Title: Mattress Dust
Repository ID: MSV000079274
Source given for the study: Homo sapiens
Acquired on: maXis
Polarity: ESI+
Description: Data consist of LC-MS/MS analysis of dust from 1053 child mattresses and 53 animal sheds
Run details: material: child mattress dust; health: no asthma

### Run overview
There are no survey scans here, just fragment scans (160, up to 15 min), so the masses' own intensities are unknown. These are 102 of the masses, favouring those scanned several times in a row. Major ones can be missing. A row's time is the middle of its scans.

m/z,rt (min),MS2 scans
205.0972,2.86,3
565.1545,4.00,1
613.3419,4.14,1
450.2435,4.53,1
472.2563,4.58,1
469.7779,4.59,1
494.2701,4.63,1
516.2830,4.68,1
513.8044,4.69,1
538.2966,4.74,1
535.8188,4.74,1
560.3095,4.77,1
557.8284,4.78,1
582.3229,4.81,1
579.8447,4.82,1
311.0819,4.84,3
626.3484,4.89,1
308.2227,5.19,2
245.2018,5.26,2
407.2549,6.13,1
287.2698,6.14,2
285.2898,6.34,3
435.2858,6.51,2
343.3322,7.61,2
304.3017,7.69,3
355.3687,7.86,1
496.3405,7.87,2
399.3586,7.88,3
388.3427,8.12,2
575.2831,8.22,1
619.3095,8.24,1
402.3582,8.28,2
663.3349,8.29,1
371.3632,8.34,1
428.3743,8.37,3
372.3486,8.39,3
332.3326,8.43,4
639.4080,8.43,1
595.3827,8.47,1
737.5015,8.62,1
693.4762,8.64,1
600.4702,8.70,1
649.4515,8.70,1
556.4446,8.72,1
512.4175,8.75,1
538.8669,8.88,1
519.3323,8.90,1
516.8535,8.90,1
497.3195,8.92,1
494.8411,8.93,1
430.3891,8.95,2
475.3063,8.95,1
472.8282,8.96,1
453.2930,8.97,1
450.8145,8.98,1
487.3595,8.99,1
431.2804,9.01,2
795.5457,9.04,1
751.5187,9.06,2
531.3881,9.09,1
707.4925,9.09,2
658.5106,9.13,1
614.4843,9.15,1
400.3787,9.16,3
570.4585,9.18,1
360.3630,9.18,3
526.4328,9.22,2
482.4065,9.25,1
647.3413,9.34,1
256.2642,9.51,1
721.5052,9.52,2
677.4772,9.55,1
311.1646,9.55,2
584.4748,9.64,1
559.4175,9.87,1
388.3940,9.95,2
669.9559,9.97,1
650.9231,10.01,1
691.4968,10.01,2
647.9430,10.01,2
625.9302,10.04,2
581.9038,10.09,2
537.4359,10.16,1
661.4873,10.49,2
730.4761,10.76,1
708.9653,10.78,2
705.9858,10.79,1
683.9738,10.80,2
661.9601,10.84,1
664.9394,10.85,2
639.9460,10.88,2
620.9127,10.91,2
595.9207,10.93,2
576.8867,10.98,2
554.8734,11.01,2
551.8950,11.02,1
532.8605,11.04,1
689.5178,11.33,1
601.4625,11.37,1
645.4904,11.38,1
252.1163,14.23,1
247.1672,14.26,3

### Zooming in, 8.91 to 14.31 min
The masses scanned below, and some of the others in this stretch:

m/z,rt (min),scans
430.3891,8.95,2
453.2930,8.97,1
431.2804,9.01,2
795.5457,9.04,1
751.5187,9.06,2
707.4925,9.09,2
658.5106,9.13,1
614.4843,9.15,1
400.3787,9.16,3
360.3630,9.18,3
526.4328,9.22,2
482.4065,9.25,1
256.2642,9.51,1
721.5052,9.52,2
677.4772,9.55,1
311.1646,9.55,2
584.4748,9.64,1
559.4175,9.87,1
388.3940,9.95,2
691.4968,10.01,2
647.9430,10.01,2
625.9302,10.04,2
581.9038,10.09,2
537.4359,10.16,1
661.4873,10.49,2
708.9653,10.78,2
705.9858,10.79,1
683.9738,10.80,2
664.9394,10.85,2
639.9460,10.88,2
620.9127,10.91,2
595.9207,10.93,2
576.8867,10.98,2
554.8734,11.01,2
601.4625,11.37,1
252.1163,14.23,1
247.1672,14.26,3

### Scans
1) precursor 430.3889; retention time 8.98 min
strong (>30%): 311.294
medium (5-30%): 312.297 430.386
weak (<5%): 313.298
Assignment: [M]+ of C25H52NO4; a weak lead is bis(2-hydroxyethyl)-methyl-(2-octadecanoyloxyethyl)azanium, CCCCCCCCCCCCCCCCCC(=O)OCC[N+](C)(CCO)CCO or something close to it. (p = 0.62).
Peak formulas, by exact mass: 311.294: C20H39O2+ (C5H13NO2 lost) | 430.386: precursor

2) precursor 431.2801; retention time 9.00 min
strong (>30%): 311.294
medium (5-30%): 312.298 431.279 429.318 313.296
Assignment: Ion formula probably C26H39O5+. A better scan would help confirm this.

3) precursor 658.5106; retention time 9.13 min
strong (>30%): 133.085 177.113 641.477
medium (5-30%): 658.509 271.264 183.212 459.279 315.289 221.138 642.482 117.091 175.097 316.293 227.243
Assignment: [M+NH4]+ of C33H68O11; a weak lead is C13-Alcohol-10-ethoxylate, CCCCCCCCCCCCCOCCOCCOCCOCCOCCOCCOCCOCCOCCOCCO or something close to it. (p = 0.52). Likely class: Organooxygen compounds.
Possible structures for C33H68O11 [M+NH4]+ (probability): C13-Alcohol-10-ethoxylate, CCCCCCCCCCCCCOCCOCCOCCOCCOCCOCCOCCOCCOCCOCCO (41%) | CC(C)CCCCCCCCCCOCCOCCOCCOCCOCCOCCOCCOCCOCCOCCO (4%) | something else (55%)
Peak formulas, by exact mass: 117.091: C6H13O2+ | 175.097: C8H15O4+ | 183.212: C13H27+ | 221.138: C10H21O5+ | 271.264: C17H35O2+ | 315.289: C19H39O3+ | 459.279: C20H43O11+ (C13H29N lost) | 641.477: C33H69O11+ (NH3 lost) | 658.509: precursor

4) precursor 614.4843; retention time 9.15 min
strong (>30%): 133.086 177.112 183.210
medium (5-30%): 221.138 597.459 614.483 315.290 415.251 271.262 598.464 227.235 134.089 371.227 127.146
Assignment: [M+NH4]+ of C31H64O10; a weak lead is CCCCCCCCCCCCCOCCOCCOCCOCCOCCOCCOCCOCCOCCO or something close to it. (p = 0.51). Likely class: Organooxygen compounds.
Possible structures for C31H64O10 [M+NH4]+ (probability): CCCCCCCCCCCCCOCCOCCOCCOCCOCCOCCOCCOCCOCCO (37%) | CC(C)CCCCCCCCCCOCCOCCOCCOCCOCCOCCOCCOCCOCCO (6%) | CCCCCCCCCCC(C)COCCOCCOCCOCCOCCOCCOCCOCCOCCO (4%) | something else (53%)
Peak formulas, by exact mass: 127.146: C9H19+ | 183.210: C13H27+ | 221.138: C10H21O5+ | 227.235: C15H31O+ | 271.262: C17H35O2+ | 315.290: C19H39O3+ | 371.227: C16H35O9+ | 415.251: C18H39O10+ (C13H29N lost) | 597.459: C31H65O10+ (NH3 lost) | 614.483: precursor

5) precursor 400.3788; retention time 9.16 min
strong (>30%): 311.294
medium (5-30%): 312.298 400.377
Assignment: [M]+ of C24H50NO3; a weak lead is 2-hydroxyethyl-dimethyl-(2-octadecanoyloxyethyl)azanium, CCCCCCCCCCCCCCCCCC(=O)OCC[N+](C)(C)CCO or something close to it. (p = 0.59).
Peak formulas, by exact mass: 311.294: C20H39O2+ (C4H11NO lost) | 400.377: precursor

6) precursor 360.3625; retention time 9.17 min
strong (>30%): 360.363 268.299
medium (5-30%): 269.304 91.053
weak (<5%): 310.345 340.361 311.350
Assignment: [M]+ of C25H46N; probably Cetalkonium, CCCCCCCCCCCCCCCC[N+](C)(C)Cc1ccccc1 or a near isomer. (p = 0.83).
Peak formulas, by exact mass: 91.053: C7H7+ | 268.299: C18H38N+ (C7H8 lost) | 310.345: C21H44N+ (C4H2 lost) | 360.363: precursor

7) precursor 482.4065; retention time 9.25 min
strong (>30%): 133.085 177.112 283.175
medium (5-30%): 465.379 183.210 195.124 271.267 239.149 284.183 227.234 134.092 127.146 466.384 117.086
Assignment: Likely formula C25H52O7 ([M+NH4]+, ion C25H56NO7+). (p = 0.86).
Possible structures for C25H52O7 [M+NH4]+ (probability): CCCCCCCCCCCCCOCCOCCOCCOCCOCCOCCO (24%) | CCCCCCCCCCCC(C)OCCOCCOCCOCCOCCOCCO (in silico) (8%) | something else (68%)
Peak formulas, by exact mass: 183.210: C13H27+ | 195.124: C8H19O5+ | 227.234: C15H31O+ | 239.149: C10H23O6+ | 283.175: C12H27O7+ (C13H29N lost) | 465.379: C25H53O7+ (NH3 lost)

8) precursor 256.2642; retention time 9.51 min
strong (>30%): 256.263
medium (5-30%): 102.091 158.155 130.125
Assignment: Likely formula C16H33NO ([M+H]+, ion C16H34NO+). (p = 0.86).
Possible structures for C16H33NO [M+H]+ (probability): N-(9-methyldecyl)pentanamide, CCCCC(=O)NCCCCCCCCC(C)C (36%) | N-undecylpentanamide, CCCCCCCCCCCNC(=O)CCCC (14%) | N,N-dimethyltetradecanamide, CCCCCCCCCCCCCC(=O)N(C)C (6%) | 3-methyl-N-undecylbutanamide, CCCCCCCCCCCNC(=O)CC(C)C (5%) | something else (39%)
Peak formulas, by exact mass: 102.091: C5H12NO+ (C11H22 lost) | 158.155: C9H20NO+ (C7H14 lost) | 256.263: precursor

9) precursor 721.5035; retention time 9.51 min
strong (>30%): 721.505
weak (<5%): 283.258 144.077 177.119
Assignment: Ion formula probably C36H74NaO12+. Another ion of the same compound would help confirm this.

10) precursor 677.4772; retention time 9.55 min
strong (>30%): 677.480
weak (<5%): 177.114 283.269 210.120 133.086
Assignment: [M+Na]+ of C34H70O11; a weak lead is CCCCCCCCCCCCCCOCCOCCOCCOCCOCCOCCOCCOCCOCCOCCO or something close to it. (p = 0.50) Likely class: Organooxygen compounds. Another ion of the same compound would help confirm this.

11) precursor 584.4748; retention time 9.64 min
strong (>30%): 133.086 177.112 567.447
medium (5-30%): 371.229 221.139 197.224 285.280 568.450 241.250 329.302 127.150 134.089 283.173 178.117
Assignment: [M+NH4]+ of C30H62O9; a weak lead is CCCCCCCCCCCCCCOCCOCCOCCOCCOCCOCCOCCOCCO or something close to it. (p = 0.52). Likely class: Organooxygen compounds.
Peak formulas, by exact mass: 127.150: C9H19+ | 197.224: C14H29+ | 221.139: C10H21O5+ | 241.250: C16H33O+ | 283.173: C12H27O7+ | 285.280: C18H37O2+ | 371.229: C16H35O9+ | 567.447: C30H63O9+ (NH3 lost)

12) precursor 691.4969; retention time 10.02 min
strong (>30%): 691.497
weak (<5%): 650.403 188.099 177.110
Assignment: Ion formula probably C35H72NaO11+. A better scan would help confirm this.

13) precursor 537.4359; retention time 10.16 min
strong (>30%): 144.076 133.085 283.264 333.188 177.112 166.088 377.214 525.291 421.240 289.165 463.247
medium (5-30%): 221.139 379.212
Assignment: Likely formula C29H60O8 ([M+H]+, ion C29H61O8+). (p = 0.72).
Possible structures for C29H60O8 [M+H]+ (probability): CCCCCCCCCCCCCCCOCCOCCOCCOCCOCCOCCOCCO (44%) | CCCCCCCCCCCCCOCC(C)OCC(C)OCCOCCOCCOCCOCCO (4%) | something else (52%)
Peak formulas, by exact mass: 283.264: C18H35O2+ | 289.165: C14H25O6+

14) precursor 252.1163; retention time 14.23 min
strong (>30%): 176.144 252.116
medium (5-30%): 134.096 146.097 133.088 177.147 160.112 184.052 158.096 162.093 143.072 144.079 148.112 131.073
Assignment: Candidate ion formulas, none certain: C12H18N3OS+ 0.38. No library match.

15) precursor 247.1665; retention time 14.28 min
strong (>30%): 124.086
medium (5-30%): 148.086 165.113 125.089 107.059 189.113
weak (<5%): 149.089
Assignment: Ion formula probably C12H19N6+. (p = 0.74).
Peak formulas, by exact mass: 107.059: C6H7N2+ (C6H12N4 lost) | 124.086: C6H10N3+ (C6H9N3 lost) | 148.086: C8H10N3+ (C4H9N3 lost) | 165.113: C8H13N4+ (C4H6N2 lost) | 189.113: C10H13N4+ (C2H6N2 lost)

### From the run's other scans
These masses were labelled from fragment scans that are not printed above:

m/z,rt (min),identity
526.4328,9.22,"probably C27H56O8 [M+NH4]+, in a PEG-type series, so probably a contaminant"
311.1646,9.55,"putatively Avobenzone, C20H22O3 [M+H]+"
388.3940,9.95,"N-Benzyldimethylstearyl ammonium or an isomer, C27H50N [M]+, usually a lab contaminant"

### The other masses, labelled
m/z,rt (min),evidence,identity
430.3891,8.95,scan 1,"tentatively bis(2-hydroxyethyl)-methyl-(2-octadecanoyloxyethyl)azanium or an isomer, C25H52NO4 [M]+, usually a lab contaminant"
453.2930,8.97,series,"probably an ethoxylated polymer, one of a series with steps of C2H4O"
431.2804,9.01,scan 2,"tentatively C26H39O5+, in a PEG-type series, so probably a contaminant"
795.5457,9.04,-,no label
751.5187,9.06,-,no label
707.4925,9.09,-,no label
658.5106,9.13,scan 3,"tentatively C13-Alcohol-10-ethoxylate or an isomer, C33H68O11 [M+NH4]+, usually a lab contaminant"
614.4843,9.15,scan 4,"tentatively CCCCCCCCCCCCCOCCOCCOCCOCCOCCOCCOCCOCCOCCO or an isomer, C31H64O10 [M+NH4]+, usually a lab contaminant"
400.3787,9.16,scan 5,"tentatively 2-hydroxyethyl-dimethyl-(2-octadecanoyloxyethyl)azanium or an isomer, C24H50NO3 [M]+, usually a lab contaminant"
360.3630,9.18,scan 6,"likely Cetalkonium or an isomer, C25H46N [M]+, usually a lab contaminant"
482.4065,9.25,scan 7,"probably C25H52O7 [M+NH4]+, in a PEG-type series, so probably a contaminant"
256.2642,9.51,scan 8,probably C16H33NO [M+H]+
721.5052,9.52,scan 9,tentatively C36H74NaO12+
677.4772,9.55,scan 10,"tentatively CCCCCCCCCCCCCCOCCOCCOCCOCCOCCOCCOCCOCCOCCOCCO or an isomer, C34H70O11 [M+Na]+, usually a lab contaminant"
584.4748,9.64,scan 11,"tentatively CCCCCCCCCCCCCCOCCOCCOCCOCCOCCOCCOCCOCCO or an isomer, C30H62O9 [M+NH4]+, usually a lab contaminant"
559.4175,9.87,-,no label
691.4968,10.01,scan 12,tentatively C35H72NaO11+
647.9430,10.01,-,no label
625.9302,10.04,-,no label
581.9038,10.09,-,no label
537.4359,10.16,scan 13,probably C29H60O8 [M+H]+
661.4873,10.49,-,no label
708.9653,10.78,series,"probably an ethoxylated polymer, one of a series with steps of C2H4O"
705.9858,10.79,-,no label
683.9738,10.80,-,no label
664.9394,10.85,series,"probably an ethoxylated polymer, one of a series with steps of C2H4O"
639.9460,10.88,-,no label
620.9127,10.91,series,"probably an ethoxylated polymer, one of a series with steps of C2H4O"
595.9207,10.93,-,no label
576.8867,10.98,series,"probably an ethoxylated polymer, one of a series with steps of C2H4O"
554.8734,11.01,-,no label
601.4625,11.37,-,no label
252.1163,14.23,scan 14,no label
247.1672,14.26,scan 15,tentatively C12H19N6+